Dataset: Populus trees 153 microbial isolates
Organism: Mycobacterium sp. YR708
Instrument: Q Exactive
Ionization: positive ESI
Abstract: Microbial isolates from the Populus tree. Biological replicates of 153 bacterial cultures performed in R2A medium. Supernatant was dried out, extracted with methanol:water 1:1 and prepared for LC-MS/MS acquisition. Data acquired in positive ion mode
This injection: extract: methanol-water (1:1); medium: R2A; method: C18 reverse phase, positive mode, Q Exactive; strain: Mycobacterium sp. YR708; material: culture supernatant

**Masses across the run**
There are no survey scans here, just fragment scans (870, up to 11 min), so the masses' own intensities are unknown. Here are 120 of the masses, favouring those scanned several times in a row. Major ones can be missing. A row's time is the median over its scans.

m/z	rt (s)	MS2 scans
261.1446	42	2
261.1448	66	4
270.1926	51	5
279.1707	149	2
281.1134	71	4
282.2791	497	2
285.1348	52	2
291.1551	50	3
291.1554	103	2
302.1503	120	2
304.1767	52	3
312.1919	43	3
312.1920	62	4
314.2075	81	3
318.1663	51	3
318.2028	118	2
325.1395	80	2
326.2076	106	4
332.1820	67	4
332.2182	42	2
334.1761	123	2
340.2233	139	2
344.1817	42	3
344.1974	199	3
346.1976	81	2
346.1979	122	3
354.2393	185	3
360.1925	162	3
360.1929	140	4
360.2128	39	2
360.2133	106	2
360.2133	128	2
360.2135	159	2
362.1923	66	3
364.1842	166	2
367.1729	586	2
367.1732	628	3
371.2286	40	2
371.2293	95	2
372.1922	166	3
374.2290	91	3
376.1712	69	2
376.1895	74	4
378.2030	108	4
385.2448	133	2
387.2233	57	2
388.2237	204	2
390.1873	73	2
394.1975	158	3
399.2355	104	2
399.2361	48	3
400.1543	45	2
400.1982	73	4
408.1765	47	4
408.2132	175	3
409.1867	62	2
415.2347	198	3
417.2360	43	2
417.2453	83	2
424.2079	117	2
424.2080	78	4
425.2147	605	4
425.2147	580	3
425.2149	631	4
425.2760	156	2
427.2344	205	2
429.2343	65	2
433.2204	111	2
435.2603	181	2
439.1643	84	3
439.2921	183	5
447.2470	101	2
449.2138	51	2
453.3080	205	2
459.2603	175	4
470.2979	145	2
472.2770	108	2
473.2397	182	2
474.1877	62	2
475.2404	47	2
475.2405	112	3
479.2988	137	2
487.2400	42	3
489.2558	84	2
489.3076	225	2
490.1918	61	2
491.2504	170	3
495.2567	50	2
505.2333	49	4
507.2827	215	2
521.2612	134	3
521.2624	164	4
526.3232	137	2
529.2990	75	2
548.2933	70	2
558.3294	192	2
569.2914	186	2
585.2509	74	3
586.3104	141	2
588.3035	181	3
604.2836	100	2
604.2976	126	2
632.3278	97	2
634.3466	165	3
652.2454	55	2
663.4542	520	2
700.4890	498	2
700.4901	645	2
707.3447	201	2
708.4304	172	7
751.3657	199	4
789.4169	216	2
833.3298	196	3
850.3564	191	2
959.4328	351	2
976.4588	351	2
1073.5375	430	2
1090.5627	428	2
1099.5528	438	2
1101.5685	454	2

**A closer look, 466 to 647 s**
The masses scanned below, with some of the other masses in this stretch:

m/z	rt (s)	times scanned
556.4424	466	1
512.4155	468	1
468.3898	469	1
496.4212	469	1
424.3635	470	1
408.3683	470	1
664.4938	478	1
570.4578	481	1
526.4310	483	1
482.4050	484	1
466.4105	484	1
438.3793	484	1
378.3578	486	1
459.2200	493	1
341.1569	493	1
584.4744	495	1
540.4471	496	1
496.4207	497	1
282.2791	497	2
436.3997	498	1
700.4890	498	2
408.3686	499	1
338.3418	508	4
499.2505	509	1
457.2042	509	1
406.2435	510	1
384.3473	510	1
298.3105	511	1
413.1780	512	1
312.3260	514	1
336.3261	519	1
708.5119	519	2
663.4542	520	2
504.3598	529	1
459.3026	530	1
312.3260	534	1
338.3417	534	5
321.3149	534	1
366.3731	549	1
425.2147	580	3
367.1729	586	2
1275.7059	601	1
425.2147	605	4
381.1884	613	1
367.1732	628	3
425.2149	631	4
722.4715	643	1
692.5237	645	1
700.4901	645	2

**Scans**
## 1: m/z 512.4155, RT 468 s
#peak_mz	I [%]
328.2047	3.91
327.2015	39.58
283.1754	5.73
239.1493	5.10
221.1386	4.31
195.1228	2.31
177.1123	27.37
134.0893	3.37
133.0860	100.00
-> Ion C26H58NO8+, likely [M+NH4]+ of C26H54O8; structure open. Likely class: Organooxygen compounds.
Ranked candidates for C26H54O8 [M+NH4]+: Dodecylheptaglycol, CCCCCCCCCCCCOCCOCCOCCOCCOCCOCCOCCO 0.38; CCCCCCCCCCC(C)OCCOCCOCCOCCOCCOCCOCCO (in silico) 0.04; CCCCCCCC(CCCC)OCCOCCOCCOCCOCCOCCOCCO 0.04; not listed 0.54
Peak formulas, by exact mass: 327.2015 = C14H31O8+; 283.1754 = C12H27O7+; 239.1493 = C10H23O6+; 221.1386 = C10H21O5+; 177.1123 = C8H17O4+; 133.0860 = C6H13O3+

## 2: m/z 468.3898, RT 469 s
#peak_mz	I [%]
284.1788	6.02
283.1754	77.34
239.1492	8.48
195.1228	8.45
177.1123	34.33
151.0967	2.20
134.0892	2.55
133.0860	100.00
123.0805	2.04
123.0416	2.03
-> Ion C24H54NO7+, likely [M+NH4]+ of C24H50O7; structure open. Likely class: Organooxygen compounds.
Peak formulas, by exact mass: 283.1754 = C12H27O7+; 239.1492 = C10H23O6+; 195.1228 = C8H19O5+

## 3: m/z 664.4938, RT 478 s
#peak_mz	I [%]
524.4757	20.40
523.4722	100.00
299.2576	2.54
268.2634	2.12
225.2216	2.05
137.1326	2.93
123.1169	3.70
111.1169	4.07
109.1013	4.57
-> PE 30:0, C35H70NO8P, [M+H]+; phosphatidylethanolamine by its class-specific fragments. Only the total of carbons and double bonds is known.
Peak formulas, by exact mass: 523.4722 = C33H63O4+; 111.1169 = C8H15+; 109.1013 = C8H13+

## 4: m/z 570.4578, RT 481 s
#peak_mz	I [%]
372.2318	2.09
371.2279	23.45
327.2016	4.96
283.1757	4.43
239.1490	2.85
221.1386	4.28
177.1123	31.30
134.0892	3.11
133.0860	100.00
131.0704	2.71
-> Ion C29H64NO9+, likely [M+NH4]+ of C29H60O9; structure open. Likely class: Organooxygen compounds.
Ranked candidates for C29H60O9 [M+NH4]+: CCCCCCCCCCCC(C)OCCOCCOCCOCCOCCOCCOCCOCCO 0.27; CCCCCCCCCCCCCOCCOCCOCCOCCOCCOCCOCCOCCO 0.18; not listed 0.55
Peak formulas, by exact mass: 371.2279 = C16H35O9+; 327.2016 = C14H31O8+; 283.1757 = C12H27O7+; 221.1386 = C10H21O5+; 177.1123 = C8H17O4+; 133.0860 = C6H13O3+

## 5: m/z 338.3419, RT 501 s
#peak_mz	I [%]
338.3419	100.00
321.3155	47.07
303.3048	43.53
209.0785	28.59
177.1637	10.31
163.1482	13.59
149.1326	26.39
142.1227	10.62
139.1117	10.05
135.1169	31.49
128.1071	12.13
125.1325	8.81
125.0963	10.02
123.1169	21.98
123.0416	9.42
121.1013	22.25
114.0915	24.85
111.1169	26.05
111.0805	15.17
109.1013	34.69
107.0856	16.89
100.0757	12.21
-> Tentative: FA 22:1 amide (C22H43NO, [M+H]+). The chain is known only by its carbons and double bonds. Class: fatty acid amide.
Peak formulas, by exact mass: 338.3419 = precursor; 321.3155 = C22H41O+; 303.3048 = C22H39+; 177.1637 = C13H21+; 163.1482 = C12H19+; 149.1326 = C11H17+; 142.1227 = C8H16NO+; 139.1117 = C9H15O+; 135.1169 = C10H15+; 128.1071 = C7H14NO+; 125.1325 = C9H17+; 123.1169 = C9H15+; 121.1013 = C9H13+; 114.0915 = C6H12NO+; 111.1169 = C8H15+; 109.1013 = C8H13+

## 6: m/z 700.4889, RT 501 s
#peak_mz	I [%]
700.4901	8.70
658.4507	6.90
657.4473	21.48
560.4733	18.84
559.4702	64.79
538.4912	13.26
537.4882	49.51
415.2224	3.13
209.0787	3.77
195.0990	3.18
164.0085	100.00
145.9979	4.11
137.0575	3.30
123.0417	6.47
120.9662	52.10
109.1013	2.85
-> Ion C36H72NNaO8P+, likely [M+Na]+ of C36H72NO8P; structure open. Likely class: Glycerophospholipids.
Peak formulas, by exact mass: 700.4901 = precursor; 657.4473 = C34H67NaO8P+; 559.4702 = C34H64NaO4+; 537.4882 = C34H65O4+; 164.0085 = C2H8NNaO4P+; 145.9979 = C2H6NNaO3P+; 123.0417 = C5H8NaO2+

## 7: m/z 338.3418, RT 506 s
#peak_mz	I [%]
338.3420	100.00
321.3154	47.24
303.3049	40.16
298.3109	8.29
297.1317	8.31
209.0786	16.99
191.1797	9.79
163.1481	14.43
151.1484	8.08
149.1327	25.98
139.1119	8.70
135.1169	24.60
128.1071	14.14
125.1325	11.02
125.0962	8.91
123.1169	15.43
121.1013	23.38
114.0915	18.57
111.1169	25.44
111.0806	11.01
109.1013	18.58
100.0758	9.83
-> C22H43NO, [M+H]+: FA 22:1 amide or an isomer (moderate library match). Double-bond position and branching are not determined.
Peak formulas, by exact mass: 338.3420 = precursor; 321.3154 = C22H41O+; 303.3049 = C22H39+; 163.1481 = C12H19+; 151.1484 = C11H19+; 149.1327 = C11H17+; 139.1119 = C9H15O+; 135.1169 = C10H15+; 128.1071 = C7H14NO+; 125.1325 = C9H17+; 123.1169 = C9H15+; 121.1013 = C9H13+; 114.0915 = C6H12NO+; 111.1169 = C8H15+; 109.1013 = C8H13+

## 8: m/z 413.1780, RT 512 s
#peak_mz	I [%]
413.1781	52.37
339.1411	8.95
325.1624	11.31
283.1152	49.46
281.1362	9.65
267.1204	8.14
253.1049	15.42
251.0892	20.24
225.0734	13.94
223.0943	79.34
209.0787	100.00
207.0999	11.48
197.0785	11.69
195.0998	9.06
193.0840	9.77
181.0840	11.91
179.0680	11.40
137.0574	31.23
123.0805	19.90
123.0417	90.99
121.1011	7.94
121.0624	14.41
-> Ion C18H30NaO9+, likely [M+Na]+ of C18H30O9; structure open.
Peak formulas, by exact mass: 413.1781 = precursor; 339.1411 = C15H24NaO7+; 325.1624 = C15H26NaO6+; 283.1152 = C12H20NaO6+; 281.1362 = C13H22NaO5+; 267.1204 = C12H20NaO5+; 253.1049 = C11H18NaO5+; 251.0892 = C11H16NaO5+; 225.0734 = C9H14NaO5+; 223.0943 = C10H16NaO4+; 209.0787 = C9H14NaO4+; 207.0999 = C10H16NaO3+; 197.0785 = C8H14NaO4+; 195.0998 = C9H16NaO3+; 193.0840 = C9H14NaO3+; 181.0840 = C8H14NaO3+; 179.0680 = C8H12NaO3+; 137.0574 = C6H10NaO2+; 123.0805 = C8H11O+; 123.0417 = C5H8NaO2+; 121.1011 = C9H13+; 121.0624 = C6H10NaO+

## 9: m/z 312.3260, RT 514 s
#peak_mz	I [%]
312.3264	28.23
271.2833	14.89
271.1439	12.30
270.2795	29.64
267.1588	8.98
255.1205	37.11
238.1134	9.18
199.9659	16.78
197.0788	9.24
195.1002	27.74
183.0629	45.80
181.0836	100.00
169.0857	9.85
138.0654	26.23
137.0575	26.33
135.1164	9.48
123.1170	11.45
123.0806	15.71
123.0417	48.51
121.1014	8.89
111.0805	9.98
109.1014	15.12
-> Best ion formula, uncertain: C20H42NO+. This spectrum alone may not be enough to confirm it. Some main peaks are unassigned, so the spectrum may be mixed.

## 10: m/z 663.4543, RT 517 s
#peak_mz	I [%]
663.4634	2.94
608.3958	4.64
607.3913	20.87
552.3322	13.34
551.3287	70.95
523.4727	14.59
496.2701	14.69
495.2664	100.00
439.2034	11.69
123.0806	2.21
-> [M+H]+ of C42H63O4P, probably Tris(2,4-di-tert-butylphenyl)phosphate, CC(C)(C)c1ccc(OP(=O)(Oc2ccc(C(C)(C)C)cc2C(C)(C)C)Oc2ccc(C(C)(C)C)cc2C(C)(C)C)c(C(C)(C)C)c1. Likely class: Organic phosphoric acids and derivatives.
Ranked candidates for C42H63O4P [M+H]+: Tris(2,4-di-tert-butylphenyl)phosphate, CC(C)(C)c1ccc(OP(=O)(Oc2ccc(C(C)(C)C)cc2C(C)(C)C)Oc2ccc(C(C)(C)C)cc2C(C)(C)C)c(C(C)(C)C)c1 0.82; not listed 0.18
Peak formulas, by exact mass: 607.3913 = C38H56O4P+; 551.3287 = C34H48O4P+; 495.2664 = C30H40O4P+; 439.2034 = C26H32O4P+

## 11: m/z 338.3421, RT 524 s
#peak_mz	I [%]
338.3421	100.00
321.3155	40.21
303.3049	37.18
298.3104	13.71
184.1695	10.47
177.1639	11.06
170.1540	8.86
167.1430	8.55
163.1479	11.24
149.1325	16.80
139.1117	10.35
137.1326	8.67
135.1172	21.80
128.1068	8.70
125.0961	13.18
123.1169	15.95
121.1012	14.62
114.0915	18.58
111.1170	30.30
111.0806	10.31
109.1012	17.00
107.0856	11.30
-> [M+H]+ of C22H43NO. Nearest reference: FA 22:1 amide; the fit is partial. (fatty acid amide).
Peak formulas, by exact mass: 338.3421 = precursor; 321.3155 = C22H41O+; 303.3049 = C22H39+; 184.1695 = C11H22NO+; 177.1639 = C13H21+; 170.1540 = C10H20NO+; 167.1430 = C11H19O+; 163.1479 = C12H19+; 149.1325 = C11H17+; 139.1117 = C9H15O+; 137.1326 = C10H17+; 135.1172 = C10H15+; 128.1068 = C7H14NO+; 125.0961 = C8H13O+; 123.1169 = C9H15+; 121.1012 = C9H13+; 114.0915 = C6H12NO+; 111.1170 = C8H15+; 109.1012 = C8H13+; 107.0856 = C8H11+

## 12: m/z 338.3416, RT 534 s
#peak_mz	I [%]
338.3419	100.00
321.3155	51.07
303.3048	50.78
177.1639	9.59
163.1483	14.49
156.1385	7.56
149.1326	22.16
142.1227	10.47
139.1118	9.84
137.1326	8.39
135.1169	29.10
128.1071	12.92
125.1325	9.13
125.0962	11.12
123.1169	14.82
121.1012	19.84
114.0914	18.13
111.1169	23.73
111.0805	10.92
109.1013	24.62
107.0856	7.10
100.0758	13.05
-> Ion C22H44NO+, likely [M+H]+ of C22H43NO; structure open. Likely class: Fatty Acyls.
Peak formulas, by exact mass: 338.3419 = precursor; 321.3155 = C22H41O+; 303.3048 = C22H39+; 177.1639 = C13H21+; 163.1483 = C12H19+; 156.1385 = C9H18NO+; 149.1326 = C11H17+; 142.1227 = C8H16NO+; 139.1118 = C9H15O+; 137.1326 = C10H17+; 135.1169 = C10H15+; 128.1071 = C7H14NO+; 125.1325 = C9H17+; 125.0962 = C8H13O+; 123.1169 = C9H15+; 121.1012 = C9H13+; 114.0914 = C6H12NO+; 111.1169 = C8H15+; 111.0805 = C7H11O+; 109.1013 = C8H13+; 107.0856 = C8H11+; 100.0758 = C5H10NO+

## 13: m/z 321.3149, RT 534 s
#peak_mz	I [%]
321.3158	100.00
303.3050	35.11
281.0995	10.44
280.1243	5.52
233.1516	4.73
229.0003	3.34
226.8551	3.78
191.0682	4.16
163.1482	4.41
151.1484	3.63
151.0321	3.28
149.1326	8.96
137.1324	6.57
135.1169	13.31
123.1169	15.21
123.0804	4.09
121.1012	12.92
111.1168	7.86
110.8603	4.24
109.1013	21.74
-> The ion is C22H41O+.
Peak formulas, by exact mass: 321.3158 = precursor; 303.3050 = C22H39+; 163.1482 = C12H19+; 151.1484 = C11H19+; 149.1326 = C11H17+; 137.1324 = C10H17+; 135.1169 = C10H15+; 123.1169 = C9H15+; 123.0804 = C8H11O+; 121.1012 = C9H13+; 111.1168 = C8H15+; 109.1013 = C8H13+

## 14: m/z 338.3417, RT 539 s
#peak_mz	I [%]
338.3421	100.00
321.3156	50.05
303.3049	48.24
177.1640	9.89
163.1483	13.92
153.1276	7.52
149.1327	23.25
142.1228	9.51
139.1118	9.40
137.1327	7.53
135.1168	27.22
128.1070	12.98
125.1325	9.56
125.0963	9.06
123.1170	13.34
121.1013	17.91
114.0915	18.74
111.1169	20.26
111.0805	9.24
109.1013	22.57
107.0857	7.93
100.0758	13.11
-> FA 22:1 amide, C22H43NO, [M+H]+ (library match). (fatty acid amide).
Peak formulas, by exact mass: 338.3421 = precursor; 321.3156 = C22H41O+; 303.3049 = C22H39+; 177.1640 = C13H21+; 163.1483 = C12H19+; 153.1276 = C10H17O+; 149.1327 = C11H17+; 142.1228 = C8H16NO+; 139.1118 = C9H15O+; 137.1327 = C10H17+; 135.1168 = C10H15+; 128.1070 = C7H14NO+; 125.1325 = C9H17+; 123.1170 = C9H15+; 121.1013 = C9H13+; 114.0915 = C6H12NO+; 111.1169 = C8H15+; 109.1013 = C8H13+

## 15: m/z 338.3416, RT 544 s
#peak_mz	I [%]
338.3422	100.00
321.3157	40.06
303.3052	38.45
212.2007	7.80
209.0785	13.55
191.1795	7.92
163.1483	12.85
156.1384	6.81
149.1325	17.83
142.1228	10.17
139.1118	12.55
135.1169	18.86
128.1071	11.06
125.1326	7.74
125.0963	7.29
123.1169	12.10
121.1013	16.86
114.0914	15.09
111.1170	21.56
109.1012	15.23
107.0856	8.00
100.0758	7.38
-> Tentative: FA 22:1 amide (C22H43NO, [M+H]+). The chain is known only by its carbons and double bonds.
Peak formulas, by exact mass: 338.3422 = precursor; 321.3157 = C22H41O+; 303.3052 = C22H39+; 212.2007 = C13H26NO+; 163.1483 = C12H19+; 156.1384 = C9H18NO+; 149.1325 = C11H17+; 142.1228 = C8H16NO+; 139.1118 = C9H15O+; 135.1169 = C10H15+; 128.1071 = C7H14NO+; 125.1326 = C9H17+; 123.1169 = C9H15+; 121.1013 = C9H13+; 114.0914 = C6H12NO+; 111.1170 = C8H15+; 109.1012 = C8H13+

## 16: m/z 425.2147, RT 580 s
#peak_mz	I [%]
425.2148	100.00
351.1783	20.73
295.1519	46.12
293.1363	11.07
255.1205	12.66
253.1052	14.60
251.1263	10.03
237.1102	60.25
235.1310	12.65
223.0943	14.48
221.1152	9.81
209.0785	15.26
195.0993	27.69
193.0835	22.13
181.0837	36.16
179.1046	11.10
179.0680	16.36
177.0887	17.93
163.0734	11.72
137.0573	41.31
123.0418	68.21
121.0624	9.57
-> Ion C20H34NaO8+, likely [M+Na]+ of C20H34O8; structure open.
Peak formulas, by exact mass: 425.2148 = precursor; 351.1783 = C17H28NaO6+; 295.1519 = C14H24NaO5+; 293.1363 = C14H22NaO5+; 255.1205 = C11H20NaO5+; 253.1052 = C11H18NaO5+; 251.1263 = C12H20NaO4+; 237.1102 = C11H18NaO4+; 235.1310 = C12H20NaO3+; 223.0943 = C10H16NaO4+; 221.1152 = C11H18NaO3+; 209.0785 = C9H14NaO4+; 195.0993 = C9H16NaO3+; 193.0835 = C9H14NaO3+; 181.0837 = C8H14NaO3+; 179.1046 = C9H16NaO2+; 179.0680 = C8H12NaO3+; 177.0887 = C9H14NaO2+; 163.0734 = C8H12NaO2+; 137.0573 = C6H10NaO2+; 123.0418 = C5H8NaO2+; 121.0624 = C6H10NaO+

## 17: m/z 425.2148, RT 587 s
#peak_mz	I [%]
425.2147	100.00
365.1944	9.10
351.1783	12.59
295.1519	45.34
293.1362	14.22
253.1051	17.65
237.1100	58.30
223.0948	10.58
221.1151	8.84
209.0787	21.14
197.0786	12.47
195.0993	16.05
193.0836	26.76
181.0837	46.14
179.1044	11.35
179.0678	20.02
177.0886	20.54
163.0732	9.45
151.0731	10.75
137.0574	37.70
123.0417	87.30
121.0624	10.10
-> Ion C20H34NaO8+, likely [M+Na]+ of C20H34O8; structure open.
Peak formulas, by exact mass: 425.2147 = precursor; 365.1944 = C18H30NaO6+; 351.1783 = C17H28NaO6+; 295.1519 = C14H24NaO5+; 293.1362 = C14H22NaO5+; 253.1051 = C11H18NaO5+; 237.1100 = C11H18NaO4+; 223.0948 = C10H16NaO4+; 221.1151 = C11H18NaO3+; 209.0787 = C9H14NaO4+; 197.0786 = C8H14NaO4+; 195.0993 = C9H16NaO3+; 193.0836 = C9H14NaO3+; 181.0837 = C8H14NaO3+; 179.1044 = C9H16NaO2+; 179.0678 = C8H12NaO3+; 177.0886 = C9H14NaO2+; 163.0732 = C8H12NaO2+; 151.0731 = C7H12NaO2+; 137.0574 = C6H10NaO2+; 123.0417 = C5H8NaO2+; 121.0624 = C6H10NaO+

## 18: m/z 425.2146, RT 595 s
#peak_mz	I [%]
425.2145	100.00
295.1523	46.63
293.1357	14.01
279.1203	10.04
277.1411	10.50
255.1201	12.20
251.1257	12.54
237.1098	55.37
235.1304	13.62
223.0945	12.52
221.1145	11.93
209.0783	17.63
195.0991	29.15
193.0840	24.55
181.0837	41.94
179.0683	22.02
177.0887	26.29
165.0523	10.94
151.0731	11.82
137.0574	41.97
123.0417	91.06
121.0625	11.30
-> Ion C20H34NaO8+, likely [M+Na]+ of C20H34O8; structure open.
Peak formulas, by exact mass: 425.2145 = precursor; 295.1523 = C14H24NaO5+; 293.1357 = C14H22NaO5+; 279.1203 = C13H20NaO5+; 277.1411 = C14H22NaO4+; 255.1201 = C11H20NaO5+; 251.1257 = C12H20NaO4+; 237.1098 = C11H18NaO4+; 235.1304 = C12H20NaO3+; 223.0945 = C10H16NaO4+; 221.1145 = C11H18NaO3+; 209.0783 = C9H14NaO4+; 195.0991 = C9H16NaO3+; 193.0840 = C9H14NaO3+; 181.0837 = C8H14NaO3+; 179.0683 = C8H12NaO3+; 177.0887 = C9H14NaO2+; 165.0523 = C7H10NaO3+; 151.0731 = C7H12NaO2+; 137.0574 = C6H10NaO2+; 123.0417 = C5H8NaO2+; 121.0625 = C6H10NaO+

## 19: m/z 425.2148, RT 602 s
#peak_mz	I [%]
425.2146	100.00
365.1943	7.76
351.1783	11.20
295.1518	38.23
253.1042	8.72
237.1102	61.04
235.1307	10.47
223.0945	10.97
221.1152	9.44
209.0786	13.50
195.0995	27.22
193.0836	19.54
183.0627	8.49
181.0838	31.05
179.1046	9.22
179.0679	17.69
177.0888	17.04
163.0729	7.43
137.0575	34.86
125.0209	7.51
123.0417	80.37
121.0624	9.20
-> Ion C20H34NaO8+, likely [M+Na]+ of C20H34O8; structure open.
Peak formulas, by exact mass: 425.2146 = precursor; 365.1943 = C18H30NaO6+; 351.1783 = C17H28NaO6+; 295.1518 = C14H24NaO5+; 253.1042 = C11H18NaO5+; 237.1102 = C11H18NaO4+; 235.1307 = C12H20NaO3+; 223.0945 = C10H16NaO4+; 221.1152 = C11H18NaO3+; 209.0786 = C9H14NaO4+; 195.0995 = C9H16NaO3+; 193.0836 = C9H14NaO3+; 183.0627 = C7H12NaO4+; 181.0838 = C8H14NaO3+; 179.1046 = C9H16NaO2+; 179.0679 = C8H12NaO3+; 177.0888 = C9H14NaO2+; 163.0729 = C8H12NaO2+; 137.0575 = C6H10NaO2+; 125.0209 = C4H6NaO3+; 123.0417 = C5H8NaO2+; 121.0624 = C6H10NaO+

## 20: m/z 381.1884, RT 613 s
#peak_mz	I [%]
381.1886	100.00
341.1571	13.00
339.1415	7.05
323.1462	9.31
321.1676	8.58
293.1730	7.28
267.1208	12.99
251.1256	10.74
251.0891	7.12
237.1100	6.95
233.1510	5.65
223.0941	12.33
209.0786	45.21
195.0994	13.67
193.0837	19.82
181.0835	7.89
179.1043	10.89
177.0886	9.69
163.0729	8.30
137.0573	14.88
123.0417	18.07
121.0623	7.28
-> Ion C18H30NaO7+, likely [M+Na]+ of C18H30O7; structure open.
Peak formulas, by exact mass: 381.1886 = precursor; 341.1571 = C15H26NaO7+; 339.1415 = C15H24NaO7+; 323.1462 = C15H24NaO6+; 321.1676 = C16H26NaO5+; 293.1730 = C15H26NaO4+; 267.1208 = C12H20NaO5+; 251.1256 = C12H20NaO4+; 251.0891 = C11H16NaO5+; 237.1100 = C11H18NaO4+; 233.1510 = C13H22NaO2+; 223.0941 = C10H16NaO4+; 209.0786 = C9H14NaO4+; 195.0994 = C9H16NaO3+; 193.0837 = C9H14NaO3+; 181.0835 = C8H14NaO3+; 179.1043 = C9H16NaO2+; 177.0886 = C9H14NaO2+; 163.0729 = C8H12NaO2+; 137.0573 = C6H10NaO2+; 123.0417 = C5H8NaO2+; 121.0623 = C6H10NaO+

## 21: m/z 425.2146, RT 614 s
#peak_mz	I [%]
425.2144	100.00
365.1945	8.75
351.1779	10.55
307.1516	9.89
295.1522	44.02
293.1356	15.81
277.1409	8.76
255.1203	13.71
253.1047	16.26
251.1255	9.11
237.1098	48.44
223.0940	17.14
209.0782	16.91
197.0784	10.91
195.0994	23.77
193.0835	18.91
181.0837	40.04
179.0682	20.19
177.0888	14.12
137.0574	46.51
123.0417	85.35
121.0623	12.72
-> Ion C20H34NaO8+, likely [M+Na]+ of C20H34O8; structure open.
Peak formulas, by exact mass: 425.2144 = precursor; 365.1945 = C18H30NaO6+; 351.1779 = C17H28NaO6+; 307.1516 = C15H24NaO5+; 295.1522 = C14H24NaO5+; 293.1356 = C14H22NaO5+; 277.1409 = C14H22NaO4+; 255.1203 = C11H20NaO5+; 253.1047 = C11H18NaO5+; 251.1255 = C12H20NaO4+; 237.1098 = C11H18NaO4+; 223.0940 = C10H16NaO4+; 209.0782 = C9H14NaO4+; 197.0784 = C8H14NaO4+; 195.0994 = C9H16NaO3+; 193.0835 = C9H14NaO3+; 181.0837 = C8H14NaO3+; 179.0682 = C8H12NaO3+; 177.0888 = C9H14NaO2+; 137.0574 = C6H10NaO2+; 123.0417 = C5H8NaO2+; 121.0623 = C6H10NaO+

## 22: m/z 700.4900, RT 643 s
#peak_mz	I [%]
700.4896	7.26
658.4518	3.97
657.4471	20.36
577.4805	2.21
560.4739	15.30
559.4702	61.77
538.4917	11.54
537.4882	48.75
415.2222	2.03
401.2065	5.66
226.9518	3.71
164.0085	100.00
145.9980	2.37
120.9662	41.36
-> Ion C36H72NNaO8P+, likely [M+Na]+ of C36H72NO8P; structure open. Likely class: Glycerophospholipids.
Peak formulas, by exact mass: 700.4896 = precursor; 657.4471 = C34H67NaO8P+; 559.4702 = C34H64NaO4+; 537.4882 = C34H65O4+; 401.2065 = C18H35NaO6P+; 164.0085 = C2H8NNaO4P+

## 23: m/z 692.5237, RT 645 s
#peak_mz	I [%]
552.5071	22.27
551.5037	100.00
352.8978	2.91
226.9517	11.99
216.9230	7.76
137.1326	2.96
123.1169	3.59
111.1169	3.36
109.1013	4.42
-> phosphatidylethanolamine; PE 32:0; C37H74NO8P; [M+H]+. Sum composition; the individual chains are not resolved.
Peak formulas, by exact mass: 551.5037 = C35H67O4+; 109.1013 = C8H13+

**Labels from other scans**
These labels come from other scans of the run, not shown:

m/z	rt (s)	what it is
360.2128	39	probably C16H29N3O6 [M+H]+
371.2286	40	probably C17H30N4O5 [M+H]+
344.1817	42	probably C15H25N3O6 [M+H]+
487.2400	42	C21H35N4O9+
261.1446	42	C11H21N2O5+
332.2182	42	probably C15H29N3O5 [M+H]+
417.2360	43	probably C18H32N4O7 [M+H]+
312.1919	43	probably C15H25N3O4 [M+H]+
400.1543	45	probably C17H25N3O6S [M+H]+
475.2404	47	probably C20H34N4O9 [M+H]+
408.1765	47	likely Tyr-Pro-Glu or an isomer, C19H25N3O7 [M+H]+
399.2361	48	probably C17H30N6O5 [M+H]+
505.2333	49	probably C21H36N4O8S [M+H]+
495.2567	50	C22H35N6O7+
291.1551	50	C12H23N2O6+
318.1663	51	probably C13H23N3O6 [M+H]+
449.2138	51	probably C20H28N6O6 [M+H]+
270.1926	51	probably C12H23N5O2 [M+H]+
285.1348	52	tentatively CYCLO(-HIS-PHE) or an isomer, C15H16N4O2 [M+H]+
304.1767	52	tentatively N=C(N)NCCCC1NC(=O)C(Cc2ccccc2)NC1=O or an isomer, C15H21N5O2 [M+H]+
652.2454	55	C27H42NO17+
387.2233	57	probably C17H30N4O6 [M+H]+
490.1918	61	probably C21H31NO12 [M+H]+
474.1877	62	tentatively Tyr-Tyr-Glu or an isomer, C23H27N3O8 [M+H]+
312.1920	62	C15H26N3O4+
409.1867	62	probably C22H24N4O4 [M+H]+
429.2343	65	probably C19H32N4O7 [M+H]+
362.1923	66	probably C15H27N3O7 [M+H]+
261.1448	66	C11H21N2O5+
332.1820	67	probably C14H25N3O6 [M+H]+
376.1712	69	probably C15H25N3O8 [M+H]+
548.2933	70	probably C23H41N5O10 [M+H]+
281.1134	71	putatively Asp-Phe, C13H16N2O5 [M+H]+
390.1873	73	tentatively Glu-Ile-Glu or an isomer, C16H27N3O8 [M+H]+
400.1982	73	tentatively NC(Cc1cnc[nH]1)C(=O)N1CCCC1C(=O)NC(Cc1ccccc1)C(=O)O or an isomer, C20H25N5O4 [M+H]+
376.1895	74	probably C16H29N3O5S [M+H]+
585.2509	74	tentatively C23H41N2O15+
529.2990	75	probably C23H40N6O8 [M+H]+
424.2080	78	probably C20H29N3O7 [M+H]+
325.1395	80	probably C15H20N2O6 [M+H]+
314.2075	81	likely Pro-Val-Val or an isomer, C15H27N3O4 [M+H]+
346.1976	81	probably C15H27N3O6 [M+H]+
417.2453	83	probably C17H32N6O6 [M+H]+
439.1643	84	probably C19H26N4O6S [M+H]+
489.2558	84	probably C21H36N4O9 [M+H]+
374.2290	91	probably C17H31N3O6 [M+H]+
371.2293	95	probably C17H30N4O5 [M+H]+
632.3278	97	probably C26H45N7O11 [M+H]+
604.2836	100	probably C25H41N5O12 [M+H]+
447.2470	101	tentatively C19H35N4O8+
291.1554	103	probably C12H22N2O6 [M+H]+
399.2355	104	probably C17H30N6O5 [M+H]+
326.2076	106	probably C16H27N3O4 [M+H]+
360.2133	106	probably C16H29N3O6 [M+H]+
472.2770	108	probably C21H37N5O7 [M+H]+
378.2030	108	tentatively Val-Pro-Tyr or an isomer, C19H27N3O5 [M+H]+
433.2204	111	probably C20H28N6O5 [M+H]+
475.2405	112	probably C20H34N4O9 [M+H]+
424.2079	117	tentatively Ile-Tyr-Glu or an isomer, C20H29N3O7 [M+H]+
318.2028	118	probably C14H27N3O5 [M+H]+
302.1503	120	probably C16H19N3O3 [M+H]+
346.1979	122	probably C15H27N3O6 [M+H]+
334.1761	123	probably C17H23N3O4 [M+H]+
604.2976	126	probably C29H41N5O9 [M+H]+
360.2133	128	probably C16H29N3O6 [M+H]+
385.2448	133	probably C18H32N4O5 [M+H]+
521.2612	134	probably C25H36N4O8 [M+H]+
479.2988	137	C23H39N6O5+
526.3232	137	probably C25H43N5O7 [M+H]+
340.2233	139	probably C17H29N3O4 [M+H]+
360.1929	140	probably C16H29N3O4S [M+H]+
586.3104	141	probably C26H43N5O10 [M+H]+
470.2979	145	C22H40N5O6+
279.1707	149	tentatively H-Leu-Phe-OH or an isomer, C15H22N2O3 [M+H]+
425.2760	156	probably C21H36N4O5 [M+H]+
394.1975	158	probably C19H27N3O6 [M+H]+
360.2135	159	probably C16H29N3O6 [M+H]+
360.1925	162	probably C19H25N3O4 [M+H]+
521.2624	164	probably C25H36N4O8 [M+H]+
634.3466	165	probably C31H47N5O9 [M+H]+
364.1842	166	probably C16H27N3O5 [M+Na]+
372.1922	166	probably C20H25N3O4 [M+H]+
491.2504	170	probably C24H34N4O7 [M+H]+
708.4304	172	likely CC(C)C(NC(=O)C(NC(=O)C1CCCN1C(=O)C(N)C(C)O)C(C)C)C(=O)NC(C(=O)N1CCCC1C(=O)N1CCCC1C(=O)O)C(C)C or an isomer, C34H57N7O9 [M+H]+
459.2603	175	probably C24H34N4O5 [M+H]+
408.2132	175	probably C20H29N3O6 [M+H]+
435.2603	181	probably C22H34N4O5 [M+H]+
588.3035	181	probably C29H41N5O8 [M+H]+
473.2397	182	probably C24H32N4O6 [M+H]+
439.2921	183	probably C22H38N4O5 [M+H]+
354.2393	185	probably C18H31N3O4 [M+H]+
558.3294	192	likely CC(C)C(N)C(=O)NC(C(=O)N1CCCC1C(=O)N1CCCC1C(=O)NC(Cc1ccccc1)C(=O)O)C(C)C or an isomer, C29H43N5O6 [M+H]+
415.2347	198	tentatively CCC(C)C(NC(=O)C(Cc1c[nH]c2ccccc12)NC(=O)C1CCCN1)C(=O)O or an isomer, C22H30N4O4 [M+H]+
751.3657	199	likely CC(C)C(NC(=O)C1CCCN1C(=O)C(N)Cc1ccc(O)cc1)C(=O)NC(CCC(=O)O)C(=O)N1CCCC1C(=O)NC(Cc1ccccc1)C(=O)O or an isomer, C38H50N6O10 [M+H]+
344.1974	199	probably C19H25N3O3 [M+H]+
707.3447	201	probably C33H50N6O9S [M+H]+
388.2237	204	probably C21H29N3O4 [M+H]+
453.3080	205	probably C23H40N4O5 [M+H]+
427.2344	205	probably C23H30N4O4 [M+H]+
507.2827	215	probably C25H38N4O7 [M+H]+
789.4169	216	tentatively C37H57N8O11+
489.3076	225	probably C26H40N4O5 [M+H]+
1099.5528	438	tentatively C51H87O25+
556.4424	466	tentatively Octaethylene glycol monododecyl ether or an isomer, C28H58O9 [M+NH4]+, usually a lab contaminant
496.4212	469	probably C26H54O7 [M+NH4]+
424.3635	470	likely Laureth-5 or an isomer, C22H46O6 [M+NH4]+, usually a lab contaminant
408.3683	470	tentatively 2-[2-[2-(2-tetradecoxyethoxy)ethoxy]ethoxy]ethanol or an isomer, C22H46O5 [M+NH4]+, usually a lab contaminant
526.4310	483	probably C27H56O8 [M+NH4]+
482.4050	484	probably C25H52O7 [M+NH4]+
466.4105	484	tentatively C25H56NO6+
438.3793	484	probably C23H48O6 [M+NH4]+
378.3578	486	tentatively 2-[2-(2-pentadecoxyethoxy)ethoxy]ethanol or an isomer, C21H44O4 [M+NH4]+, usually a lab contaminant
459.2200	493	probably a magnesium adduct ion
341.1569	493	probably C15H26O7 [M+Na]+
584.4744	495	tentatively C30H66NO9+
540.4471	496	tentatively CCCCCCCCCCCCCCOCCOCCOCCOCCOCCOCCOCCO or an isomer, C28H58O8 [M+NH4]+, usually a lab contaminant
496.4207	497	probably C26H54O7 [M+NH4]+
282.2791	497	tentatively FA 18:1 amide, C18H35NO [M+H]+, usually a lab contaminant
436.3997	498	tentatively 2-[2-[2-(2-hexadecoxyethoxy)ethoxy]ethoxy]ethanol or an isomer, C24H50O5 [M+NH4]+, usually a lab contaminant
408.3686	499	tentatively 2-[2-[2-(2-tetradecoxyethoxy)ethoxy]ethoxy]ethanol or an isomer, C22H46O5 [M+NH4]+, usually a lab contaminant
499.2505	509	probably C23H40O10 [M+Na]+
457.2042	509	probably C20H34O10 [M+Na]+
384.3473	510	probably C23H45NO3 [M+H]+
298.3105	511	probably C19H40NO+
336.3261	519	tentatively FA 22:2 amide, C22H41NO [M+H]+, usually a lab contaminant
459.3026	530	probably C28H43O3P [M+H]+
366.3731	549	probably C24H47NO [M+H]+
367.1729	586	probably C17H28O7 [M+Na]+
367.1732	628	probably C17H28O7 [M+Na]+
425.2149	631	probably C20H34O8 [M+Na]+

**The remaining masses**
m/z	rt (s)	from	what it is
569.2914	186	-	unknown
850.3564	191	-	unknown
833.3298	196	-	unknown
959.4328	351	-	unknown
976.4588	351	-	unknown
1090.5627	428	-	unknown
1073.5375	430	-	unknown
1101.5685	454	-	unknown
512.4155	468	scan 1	probably C26H54O8 [M+NH4]+, in a PEG-type series, so probably a contaminant
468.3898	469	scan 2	probably C24H50O7 [M+NH4]+, in a PEG-type series, so probably a contaminant
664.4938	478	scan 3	PE 30:0, C35H70NO8P [M+H]+
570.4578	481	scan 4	probably C29H60O9 [M+NH4]+
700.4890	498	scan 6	probably C36H72NO8P [M+Na]+
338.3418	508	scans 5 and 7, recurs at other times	tentatively FA 22:1 amide or an isomer, C22H43NO [M+H]+, usually a lab contaminant (perhaps background, or a peak's tail)
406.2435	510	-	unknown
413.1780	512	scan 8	probably C18H30O9 [M+Na]+
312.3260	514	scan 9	tentatively C20H42NO+ (the spectrum may be mixed)
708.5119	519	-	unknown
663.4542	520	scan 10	likely Tris(2,4-di-tert-butylphenyl)phosphate, C42H63O4P [M+H]+, usually a lab contaminant
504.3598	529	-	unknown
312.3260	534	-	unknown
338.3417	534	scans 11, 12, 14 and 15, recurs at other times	putatively FA 22:1 amide, C22H43NO [M+H]+, usually a lab contaminant (perhaps background, or a peak's tail)
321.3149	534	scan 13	C22H41O+
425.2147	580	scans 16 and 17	probably C20H34O8 [M+Na]+
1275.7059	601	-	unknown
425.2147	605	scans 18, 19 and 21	probably C20H34O8 [M+Na]+
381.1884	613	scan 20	probably C18H30O7 [M+Na]+
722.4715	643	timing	probably [M+2Na-H]+ of the molecule that gives 700.4901 (C36H72NO8P)
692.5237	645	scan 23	PE 32:0, C37H74NO8P [M+H]+
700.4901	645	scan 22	probably C36H72NO8P [M+Na]+

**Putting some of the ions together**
- At 645 s, 2 masses probably come from one molecule, C36H72NO8P: 700.4901 [M+Na]+ and 722.4715 [M+2Na-H]+.